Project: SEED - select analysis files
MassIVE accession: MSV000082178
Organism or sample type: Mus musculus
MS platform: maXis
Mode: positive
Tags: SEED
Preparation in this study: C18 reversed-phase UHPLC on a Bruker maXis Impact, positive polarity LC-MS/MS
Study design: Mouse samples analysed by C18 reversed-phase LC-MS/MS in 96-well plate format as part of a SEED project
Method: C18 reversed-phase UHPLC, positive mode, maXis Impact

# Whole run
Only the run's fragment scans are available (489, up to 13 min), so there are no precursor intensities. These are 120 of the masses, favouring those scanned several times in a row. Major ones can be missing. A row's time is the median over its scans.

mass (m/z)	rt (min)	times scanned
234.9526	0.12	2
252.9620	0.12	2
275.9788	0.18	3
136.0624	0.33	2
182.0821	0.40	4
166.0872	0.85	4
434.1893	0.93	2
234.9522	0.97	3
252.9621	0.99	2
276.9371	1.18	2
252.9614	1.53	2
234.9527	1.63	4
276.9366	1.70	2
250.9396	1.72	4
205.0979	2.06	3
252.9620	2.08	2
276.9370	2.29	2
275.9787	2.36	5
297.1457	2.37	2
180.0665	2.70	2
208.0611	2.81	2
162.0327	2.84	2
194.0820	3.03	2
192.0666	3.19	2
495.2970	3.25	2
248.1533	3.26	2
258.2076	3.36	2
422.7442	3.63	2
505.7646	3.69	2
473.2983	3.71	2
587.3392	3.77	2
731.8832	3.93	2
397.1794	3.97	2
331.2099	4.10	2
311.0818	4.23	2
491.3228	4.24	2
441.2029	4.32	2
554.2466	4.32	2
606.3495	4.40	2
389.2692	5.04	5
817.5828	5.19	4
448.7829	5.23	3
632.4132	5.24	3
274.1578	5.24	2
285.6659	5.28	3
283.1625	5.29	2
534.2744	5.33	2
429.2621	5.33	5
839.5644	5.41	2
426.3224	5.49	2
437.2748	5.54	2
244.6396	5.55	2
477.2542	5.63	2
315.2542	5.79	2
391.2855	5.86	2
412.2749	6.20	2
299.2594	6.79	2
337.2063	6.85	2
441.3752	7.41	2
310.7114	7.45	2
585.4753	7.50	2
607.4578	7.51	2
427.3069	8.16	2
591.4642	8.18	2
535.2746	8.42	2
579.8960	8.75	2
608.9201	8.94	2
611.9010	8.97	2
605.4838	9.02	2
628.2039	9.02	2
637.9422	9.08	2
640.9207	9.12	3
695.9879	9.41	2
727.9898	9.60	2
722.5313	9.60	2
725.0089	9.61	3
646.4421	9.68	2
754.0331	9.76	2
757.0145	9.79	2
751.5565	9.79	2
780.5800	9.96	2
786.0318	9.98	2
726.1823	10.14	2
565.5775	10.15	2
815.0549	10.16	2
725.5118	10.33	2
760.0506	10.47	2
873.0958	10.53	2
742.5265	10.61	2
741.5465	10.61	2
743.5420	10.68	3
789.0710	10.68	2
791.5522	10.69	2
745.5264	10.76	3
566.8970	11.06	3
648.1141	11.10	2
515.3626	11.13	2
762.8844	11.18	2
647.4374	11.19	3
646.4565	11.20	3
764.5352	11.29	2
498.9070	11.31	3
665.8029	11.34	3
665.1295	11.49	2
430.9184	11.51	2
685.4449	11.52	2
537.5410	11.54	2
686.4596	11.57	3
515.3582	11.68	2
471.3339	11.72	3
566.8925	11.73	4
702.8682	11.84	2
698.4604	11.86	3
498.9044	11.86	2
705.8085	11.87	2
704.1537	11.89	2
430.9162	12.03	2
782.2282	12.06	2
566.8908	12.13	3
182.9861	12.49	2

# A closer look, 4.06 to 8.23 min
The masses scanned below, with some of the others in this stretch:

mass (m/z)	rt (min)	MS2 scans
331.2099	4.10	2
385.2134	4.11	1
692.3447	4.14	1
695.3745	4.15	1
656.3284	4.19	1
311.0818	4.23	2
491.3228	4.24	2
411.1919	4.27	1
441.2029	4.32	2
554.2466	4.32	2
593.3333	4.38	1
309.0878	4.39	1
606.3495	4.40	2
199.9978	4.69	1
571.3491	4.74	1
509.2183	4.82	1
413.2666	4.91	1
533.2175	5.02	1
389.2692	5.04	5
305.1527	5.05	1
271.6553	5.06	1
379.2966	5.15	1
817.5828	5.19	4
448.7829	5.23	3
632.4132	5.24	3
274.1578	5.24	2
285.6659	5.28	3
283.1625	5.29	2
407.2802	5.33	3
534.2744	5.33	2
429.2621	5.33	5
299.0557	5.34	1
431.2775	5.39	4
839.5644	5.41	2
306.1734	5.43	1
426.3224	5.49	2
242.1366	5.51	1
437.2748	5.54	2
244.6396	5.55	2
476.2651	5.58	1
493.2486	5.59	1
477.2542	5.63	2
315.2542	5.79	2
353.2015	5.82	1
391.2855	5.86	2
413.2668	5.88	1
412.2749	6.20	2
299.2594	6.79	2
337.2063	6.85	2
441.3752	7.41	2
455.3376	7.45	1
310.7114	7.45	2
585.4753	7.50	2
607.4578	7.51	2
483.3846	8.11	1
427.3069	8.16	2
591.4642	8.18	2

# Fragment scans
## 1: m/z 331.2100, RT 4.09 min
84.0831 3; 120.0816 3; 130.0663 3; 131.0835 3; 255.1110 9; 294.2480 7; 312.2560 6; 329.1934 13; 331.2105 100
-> Fragments with one fitting formula: 130.0663 C9H8N+, 120.0816 C8H10N+.

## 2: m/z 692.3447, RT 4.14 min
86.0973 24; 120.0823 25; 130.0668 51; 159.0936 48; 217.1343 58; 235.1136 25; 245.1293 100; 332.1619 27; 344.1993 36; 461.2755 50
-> Fragments with one fitting formula: 130.0668 C9H8N+, 120.0823 C8H10N+, 86.0973 C5H12N+.

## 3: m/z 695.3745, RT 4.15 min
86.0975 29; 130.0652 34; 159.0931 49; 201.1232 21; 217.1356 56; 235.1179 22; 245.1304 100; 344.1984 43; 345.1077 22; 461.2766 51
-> C36H51N6O8+; most likely C36H50N6O8 as [M+H]+. No structure assigned. This scan alone may not settle the call. Estimated probability 0.84.
Candidates for C36H50N6O8 [M+H]+, with the chance of each:
0.18 CC(NC(=O)C(N)Cc1ccc(O)cc1)C(=O)N1CCCC1C(=O)NC(Cc1ccccc1)C(=O)NC(C(=O)NC(C(=O)O)C(C)C)C(C)C (in silico)
0.82 not listed
Peaks:
344.1984 = C19H26N3O3+
245.1304 = C14H17N2O2+
235.1179 = C10H19O6+
217.1356 = C13H17N2O+
201.1232 = C9H17N2O3+
159.0931 = C10H11N2+
130.0652 = C9H8N+
86.0975 = C5H12N+

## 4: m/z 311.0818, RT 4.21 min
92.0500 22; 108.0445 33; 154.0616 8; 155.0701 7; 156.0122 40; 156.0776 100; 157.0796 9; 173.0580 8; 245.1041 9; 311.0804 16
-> Likely Sulfadimethoxine, COc1cc(NS(=O)(=O)c2ccc(N)cc2)nc(OC)n1 (C12H14N4O4S, [M+H]+). Estimated probability 0.79.
Candidates for C12H14N4O4S [M+H]+, with the chance of each:
0.79 Sulfadimethoxine, COc1cc(NS(=O)(=O)c2ccc(N)cc2)nc(OC)n1
0.09 sulphamoprine, COc1cc(OC)nc(NS(=O)(=O)c2ccc(N)cc2)n1
0.05 Sulfadoxine, COc1ncnc(NS(=O)(=O)c2ccc(N)cc2)c1OC
0.07 not listed
Peaks:
311.0804 = C12H15N4O4S+ (precursor)
245.1041 = C12H13N4O2+ loss of H2O2S
156.0776 = C6H10N3O2+
156.0122 = C6H6NO2S+
155.0701 = C8H11O3+
154.0616 = C6H8N3O2+
108.0445 = C6H6NO+
92.0500 = C6H6N+

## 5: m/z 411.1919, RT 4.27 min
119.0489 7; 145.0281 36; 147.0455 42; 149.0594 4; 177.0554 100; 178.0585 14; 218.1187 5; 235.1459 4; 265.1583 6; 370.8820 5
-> Likely COc1cc(C=CC(=O)NCCCCNC(=O)C=Cc2ccc(O)cc2)ccc1O (C23H26N2O5, [M+H]+). Estimated probability 0.72. Class: Cinnamic acids and derivatives.
Candidates for C23H26N2O5 [M+H]+, with the chance of each:
0.72 COc1cc(C=CC(=O)NCCCCNC(=O)C=Cc2ccc(O)cc2)ccc1O
0.04 Coumaroyl feruloylputrescine, COc1cc(C=CC(=O)N(CCCCN)C(=O)C=Cc2ccc(O)cc2)ccc1O
0.24 not listed
Peaks:
265.1583 = C19H21O+
235.1459 = C13H19N2O2+
218.1187 = C13H16NO2+
177.0554 = C10H9O3+ feruloyl acylium
149.0594 = C9H9O2+
147.0455 = C9H7O2+ coumaroyl acylium
145.0281 = C9H5O2+
119.0489 = C8H7O+

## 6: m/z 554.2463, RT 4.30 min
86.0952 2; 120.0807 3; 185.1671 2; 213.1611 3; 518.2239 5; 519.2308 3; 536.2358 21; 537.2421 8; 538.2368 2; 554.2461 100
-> Precursor loses H2O to 536.2358, 2 H2O to 518.2239.

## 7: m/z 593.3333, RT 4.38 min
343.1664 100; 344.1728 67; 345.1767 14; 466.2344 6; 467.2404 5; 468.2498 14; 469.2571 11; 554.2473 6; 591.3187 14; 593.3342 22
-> C33H45N4O6+; most likely C33H44N4O6 as [M+H]+. No structure assigned. Estimated probability 0.88. Class: Tetrapyrroles and derivatives.
Candidates for C33H44N4O6 [M+H]+, with the chance of each:
0.12 CCC1=C(C)C(=O)NC1CC1=NC(=Cc2[nH]c(CC3NC(=O)C(CC)C3C)c(C)c2CCC(=O)O)C(CCC(=O)O)=C1C (in silico)
0.04 CCC=C(C)C(Cc1[nH]c(C=C2N=C(CC3NC(=O)C(C)=C3CC)C(C)=C2CCC(=O)O)c(CCC(=O)O)c1C)NC=O
0.84 not listed
Peaks:
593.3342 = C33H45N4O6+ (precursor)
469.2571 = C28H37O6+
468.2498 = C26H34N3O5+
466.2344 = C26H32N3O5+
343.1664 = C19H23N2O4+

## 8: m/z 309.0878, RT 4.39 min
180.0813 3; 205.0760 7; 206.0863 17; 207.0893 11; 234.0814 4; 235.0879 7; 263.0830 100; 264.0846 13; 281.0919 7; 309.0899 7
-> Likely Flazin, O=C(O)c1cc2c([nH]c3ccccc32)c(-c2ccc(CO)o2)n1 (C17H12N2O4, [M+H]+). Estimated probability 0.81.
Candidates for C17H12N2O4 [M+H]+, with the chance of each:
0.81 Flazin, O=C(O)c1cc2c([nH]c3ccccc32)c(-c2ccc(CO)o2)n1
0.19 not listed
Peaks:
309.0899 = C17H13N2O4+ (precursor)
281.0919 = C16H13N2O3+ loss of CO
263.0830 = C16H11N2O2+ loss of CH2O2
235.0879 = C15H11N2O+ loss of C2H2O3
206.0863 = C14H10N2+•
205.0760 = C14H9N2+

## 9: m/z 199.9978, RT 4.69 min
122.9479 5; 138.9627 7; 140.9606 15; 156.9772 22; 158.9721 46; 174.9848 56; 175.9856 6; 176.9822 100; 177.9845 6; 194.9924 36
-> Reads as inorganic or metal-containing ion. Estimated probability 0.80.

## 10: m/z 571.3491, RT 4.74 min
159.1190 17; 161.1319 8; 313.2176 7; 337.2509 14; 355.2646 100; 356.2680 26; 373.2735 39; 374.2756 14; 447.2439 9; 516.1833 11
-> The ion is C30H51O10+. This scan alone may not settle the call. Much of the strong signal is not assigned to this ion.

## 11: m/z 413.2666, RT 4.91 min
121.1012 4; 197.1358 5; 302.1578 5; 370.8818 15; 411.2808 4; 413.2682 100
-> Tentative composition C24H38NaO4+. This scan alone may not settle the call.

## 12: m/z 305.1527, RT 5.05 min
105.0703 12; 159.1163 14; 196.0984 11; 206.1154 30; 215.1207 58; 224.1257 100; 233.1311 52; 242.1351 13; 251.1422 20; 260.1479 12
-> Fragments with one fitting formula: 105.0703 C8H9+.

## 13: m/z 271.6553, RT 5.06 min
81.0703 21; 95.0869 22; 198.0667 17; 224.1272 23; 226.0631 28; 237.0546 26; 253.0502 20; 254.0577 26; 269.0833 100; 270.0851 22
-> No annotation.

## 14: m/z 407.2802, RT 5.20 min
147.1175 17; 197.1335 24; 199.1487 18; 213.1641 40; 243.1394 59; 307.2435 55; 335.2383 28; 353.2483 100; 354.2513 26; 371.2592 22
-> Putatively 3-alpha-7-beta-12-keto (C24H38O5, [M+H]+): C12C(O)CC3CC(O)CCC3(C)C1CC(=O)C1(C)C(C(C)CCC(=O)O)CCC21.
Peaks:
371.2592 = C24H35O3+ loss of 2 H2O
353.2483 = C24H33O2+ loss of 3 H2O
335.2383 = C24H31O+
307.2435 = C23H31+
213.1641 = C16H21+
199.1487 = C15H19+
197.1335 = C15H17+
147.1175 = C11H15+

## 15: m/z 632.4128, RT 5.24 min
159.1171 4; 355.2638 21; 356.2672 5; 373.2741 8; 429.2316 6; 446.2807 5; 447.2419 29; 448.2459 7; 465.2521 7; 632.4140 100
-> Fragments with one fitting formula: 159.1171 C12H15+.

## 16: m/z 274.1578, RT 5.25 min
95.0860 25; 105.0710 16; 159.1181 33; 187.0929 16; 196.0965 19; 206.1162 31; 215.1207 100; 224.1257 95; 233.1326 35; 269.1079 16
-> Fragments with one fitting formula: 159.1181 C12H15+, 105.0710 C8H9+, 95.0860 C7H11+.

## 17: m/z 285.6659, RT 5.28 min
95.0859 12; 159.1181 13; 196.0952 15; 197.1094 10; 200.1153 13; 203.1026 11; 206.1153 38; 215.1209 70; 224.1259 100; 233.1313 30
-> No annotation.

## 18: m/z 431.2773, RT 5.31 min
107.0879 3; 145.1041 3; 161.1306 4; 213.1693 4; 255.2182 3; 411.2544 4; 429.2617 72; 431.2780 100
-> Tentative composition C24H40NaO5+.

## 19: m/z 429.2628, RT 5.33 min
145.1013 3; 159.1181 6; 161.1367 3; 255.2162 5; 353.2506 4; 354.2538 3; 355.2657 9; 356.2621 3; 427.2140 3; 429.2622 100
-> Comes out with scan 14, and the two masses fit one molecule, C24H38O5, as [M+H]+ there and [M+Na]+ here. So this ion is probably C24H38NaO5+.
Peaks:
429.2622 = C24H38NaO5+ (precursor)
355.2657 = C24H35O2+
354.2538 = C22H35NaO2+•
353.2506 = C24H33O2+
159.1181 = C12H15+
145.1013 = C11H13+

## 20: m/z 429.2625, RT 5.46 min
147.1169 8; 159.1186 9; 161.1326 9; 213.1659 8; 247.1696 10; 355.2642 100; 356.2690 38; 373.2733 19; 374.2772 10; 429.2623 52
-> This mass peaks at the same time as that of scan 14, and together they fit one molecule, C24H38O5, as [M+H]+ there and [M+Na]+ here. Going by this scan only: [M+Na]+ of C24H38O5; a weak lead is 3-Dehydrocholic acid, CC(CCC(=O)O)C1CCC2C3C(O)CC4CC(=O)CCC4(C)C3CC(O)C12C or something close to it. Estimated probability 0.64.
Candidates for C24H38O5 [M+Na]+, with the chance of each:
0.47 3-Dehydrocholic acid, CC(CCC(=O)O)C1CCC2C3C(O)CC4CC(=O)CCC4(C)C3CC(O)C12C
0.53 not listed
Peaks:
429.2623 = C24H38NaO5+ (precursor)
213.1659 = C16H21+
161.1326 = C12H17+
159.1186 = C12H15+
147.1169 = C11H15+

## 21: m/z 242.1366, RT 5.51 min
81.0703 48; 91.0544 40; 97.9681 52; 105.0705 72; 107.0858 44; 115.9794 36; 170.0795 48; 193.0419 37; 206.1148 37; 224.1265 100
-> Precursor loses H2O to 224.1265, 2 H2O to 206.1148.

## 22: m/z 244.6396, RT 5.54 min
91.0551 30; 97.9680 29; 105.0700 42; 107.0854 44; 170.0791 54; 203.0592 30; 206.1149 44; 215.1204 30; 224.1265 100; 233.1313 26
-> No annotation.

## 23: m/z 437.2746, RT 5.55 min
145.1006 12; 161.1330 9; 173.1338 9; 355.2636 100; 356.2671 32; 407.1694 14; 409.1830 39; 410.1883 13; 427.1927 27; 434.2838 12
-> Fragments with one fitting formula: 173.1338 C13H17+, 161.1330 C12H17+.

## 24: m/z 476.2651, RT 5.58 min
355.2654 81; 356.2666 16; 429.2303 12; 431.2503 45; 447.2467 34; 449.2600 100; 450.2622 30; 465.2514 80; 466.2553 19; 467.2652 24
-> Unknown.

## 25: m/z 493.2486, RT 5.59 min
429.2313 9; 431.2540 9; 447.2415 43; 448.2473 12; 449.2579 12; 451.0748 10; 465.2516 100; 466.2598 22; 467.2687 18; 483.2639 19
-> Precursor loses CO to 465.2516, CO2 to 449.2579, CH2O2 to 447.2415.

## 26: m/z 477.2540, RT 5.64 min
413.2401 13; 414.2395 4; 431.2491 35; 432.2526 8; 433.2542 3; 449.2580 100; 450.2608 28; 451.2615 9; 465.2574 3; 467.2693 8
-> Tentative formulas, best first: C25H38N2O5P+ 0.28. Precursor loses CO to 449.2580, CH2O2 to 431.2491, CH2O2 + H2O to 413.2401.

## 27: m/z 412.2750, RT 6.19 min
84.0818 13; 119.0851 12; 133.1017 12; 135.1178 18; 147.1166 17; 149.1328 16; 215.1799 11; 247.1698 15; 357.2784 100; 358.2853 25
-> Fragments with one fitting formula: 149.1328 C11H17+, 135.1178 C10H15+, 133.1017 C10H13+, 84.0818 C5H10N+.

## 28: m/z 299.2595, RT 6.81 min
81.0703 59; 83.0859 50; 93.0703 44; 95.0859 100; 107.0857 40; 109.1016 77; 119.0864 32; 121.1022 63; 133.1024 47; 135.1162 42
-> A weak lead: FA 18:1;O, C18H34O3, [M+H]+. Estimated probability 0.51.
Peaks:
135.1162 = C10H15+
133.1024 = C10H13+
121.1022 = C9H13+
119.0864 = C9H11+
109.1016 = C8H13+
107.0857 = C8H11+
95.0859 = C7H11+
93.0703 = C7H9+
83.0859 = C6H11+
81.0703 = C6H9+

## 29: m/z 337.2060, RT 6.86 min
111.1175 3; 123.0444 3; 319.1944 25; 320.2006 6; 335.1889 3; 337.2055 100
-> Tentative composition C19H30ClN2O+. This scan alone may not settle the call. Estimated probability 0.73.
Candidates for C19H29ClN2O [M+H]+, with the chance of each:
0.33 CN1CCN(CC(c2cccc(Cl)c2)C2(O)CCCCC2)CC1
0.67 not listed
Peaks:
337.2055 = C19H30ClN2O+ (precursor)
319.1944 = C19H28ClN2+ loss of H2O
111.1175 = C8H15+

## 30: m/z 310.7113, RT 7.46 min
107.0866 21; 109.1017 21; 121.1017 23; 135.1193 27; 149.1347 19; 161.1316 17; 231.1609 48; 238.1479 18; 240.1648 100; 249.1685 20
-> Fragments with one fitting formula: 109.1017 C8H13+, 107.0866 C8H11+.

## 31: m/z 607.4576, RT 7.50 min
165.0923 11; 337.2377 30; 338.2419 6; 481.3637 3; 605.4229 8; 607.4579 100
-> Tentative composition C34H64NaO7+.
Peaks:
607.4579 = C34H64NaO7+ (precursor)
165.0923 = C10H13O2+

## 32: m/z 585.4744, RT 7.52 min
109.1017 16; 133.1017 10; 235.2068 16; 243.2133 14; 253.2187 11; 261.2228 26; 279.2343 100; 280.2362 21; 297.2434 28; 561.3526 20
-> Tentative composition C34H65O7+.
Peaks:
297.2434 = C18H33O3+
279.2343 = C18H31O2+
261.2228 = C18H29O+
253.2187 = C16H29O2+
243.2133 = C18H27+
235.2068 = C16H27O+
133.1017 = C10H13+
109.1017 = C8H13+

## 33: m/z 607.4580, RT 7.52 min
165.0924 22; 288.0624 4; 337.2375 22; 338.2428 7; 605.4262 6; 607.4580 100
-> Tentative composition C34H64NaO7+.
Peaks:
607.4580 = C34H64NaO7+ (precursor)
165.0924 = C10H13O2+

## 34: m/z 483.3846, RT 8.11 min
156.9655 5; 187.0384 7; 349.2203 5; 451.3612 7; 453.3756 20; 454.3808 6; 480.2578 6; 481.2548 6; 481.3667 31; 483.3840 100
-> Tentative formulas, best first: C32H51O3+ 0.52. Top candidate: [M+H]+ of C32H50O3. Assuming C32H51O3+: fragments: 453.3756 C31H49O2+, 451.3612 C31H47O2+, 187.0384 C11H7O3+. Precursor loses CH2O to 453.3756, CH4O to 451.3612.

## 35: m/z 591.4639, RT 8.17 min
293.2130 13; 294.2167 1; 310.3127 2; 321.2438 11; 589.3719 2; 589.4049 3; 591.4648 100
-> Tentative composition C36H63O6+. This ion alone may not settle the call. Estimated probability 0.65.
Peaks:
591.4648 = C36H63O6+ (precursor)
321.2438 = C20H33O3+
293.2130 = C18H29O3+

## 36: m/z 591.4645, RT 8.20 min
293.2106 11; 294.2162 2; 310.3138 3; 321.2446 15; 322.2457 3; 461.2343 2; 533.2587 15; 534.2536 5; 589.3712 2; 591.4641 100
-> Tentative composition C36H63O6+. This ion alone may not settle the call.

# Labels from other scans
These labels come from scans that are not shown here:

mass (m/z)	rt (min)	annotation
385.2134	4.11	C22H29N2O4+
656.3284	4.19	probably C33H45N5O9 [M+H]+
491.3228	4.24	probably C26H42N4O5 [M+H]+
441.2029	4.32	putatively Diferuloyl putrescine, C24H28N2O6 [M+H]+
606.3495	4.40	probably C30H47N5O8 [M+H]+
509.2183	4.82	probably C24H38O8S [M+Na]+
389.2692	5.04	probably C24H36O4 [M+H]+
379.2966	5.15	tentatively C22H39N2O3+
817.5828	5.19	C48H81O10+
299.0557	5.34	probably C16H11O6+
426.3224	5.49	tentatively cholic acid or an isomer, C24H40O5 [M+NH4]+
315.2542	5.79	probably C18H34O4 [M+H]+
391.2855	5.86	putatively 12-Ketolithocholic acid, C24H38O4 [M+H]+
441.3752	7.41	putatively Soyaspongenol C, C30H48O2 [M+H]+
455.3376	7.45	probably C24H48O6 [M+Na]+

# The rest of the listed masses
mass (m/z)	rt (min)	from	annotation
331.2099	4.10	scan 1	unknown
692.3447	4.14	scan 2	unknown
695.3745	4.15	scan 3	probably C36H50N6O8 [M+H]+
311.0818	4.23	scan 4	likely Sulfadimethoxine, C12H14N4O4S [M+H]+, often an added standard
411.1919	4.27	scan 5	likely COc1cc(C=CC(=O)NCCCCNC(=O)C=Cc2ccc(O)cc2)ccc1O, C23H26N2O5 [M+H]+
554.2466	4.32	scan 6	unknown
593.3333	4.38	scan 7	probably C33H44N4O6 [M+H]+
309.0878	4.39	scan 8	likely Flazin, C17H12N2O4 [M+H]+
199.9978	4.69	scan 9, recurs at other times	probably an inorganic or metal-containing ion (perhaps background, or a peak's tail)
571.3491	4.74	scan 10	probably C30H51O10+ (the spectrum may be mixed)
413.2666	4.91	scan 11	tentatively C24H38NaO4+
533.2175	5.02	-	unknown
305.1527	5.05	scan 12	unknown
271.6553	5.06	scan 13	unknown
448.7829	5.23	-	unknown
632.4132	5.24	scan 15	unknown
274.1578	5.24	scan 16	unknown
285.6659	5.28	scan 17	unknown
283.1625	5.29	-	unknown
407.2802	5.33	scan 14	putatively 3-alpha-7-beta-12-keto, C24H38O5 [M+H]+
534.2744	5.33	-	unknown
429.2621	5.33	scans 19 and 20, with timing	tentatively 3-Dehydrocholic acid or an isomer, C24H38O5 [M+Na]+, though it may just be [M+Na]+ of the molecule that gives 407.2802 (putatively 3-alpha-7-beta-12-keto)
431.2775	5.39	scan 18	tentatively C24H40NaO5+
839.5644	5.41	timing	probably [2M+Na]+ of the molecule that gives 426.3224 (tentatively cholic acid or an isomer)
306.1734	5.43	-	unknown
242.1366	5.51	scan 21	unknown
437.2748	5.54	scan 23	unknown
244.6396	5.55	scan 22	unknown
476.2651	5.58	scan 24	unknown
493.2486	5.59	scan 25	unknown
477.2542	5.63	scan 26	unknown
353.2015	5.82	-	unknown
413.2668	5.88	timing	probably [M+Na]+ of the molecule that gives 391.2855 (putatively 12-Ketolithocholic acid)
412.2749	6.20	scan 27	unknown
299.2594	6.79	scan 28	tentatively FA 18:1;O, C18H34O3 [M+H]+
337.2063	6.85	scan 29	tentatively C19H30ClN2O+
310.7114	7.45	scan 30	unknown
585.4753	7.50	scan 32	tentatively C34H65O7+
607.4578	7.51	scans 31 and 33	tentatively C34H64NaO7+
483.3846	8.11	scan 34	unknown
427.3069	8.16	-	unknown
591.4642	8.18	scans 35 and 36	tentatively C36H63O6+

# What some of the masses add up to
- At 5.49 min, 2 masses probably come from one molecule, tentatively cholic acid or an isomer (C24H40O5): 426.3224 [M+NH4]+ and 839.5644 [2M+Na]+.
- At 5.86 min, 2 masses probably come from one molecule, putatively 12-Ketolithocholic acid (C24H38O4): 391.2855 [M+H]+ and 413.2668 [M+Na]+.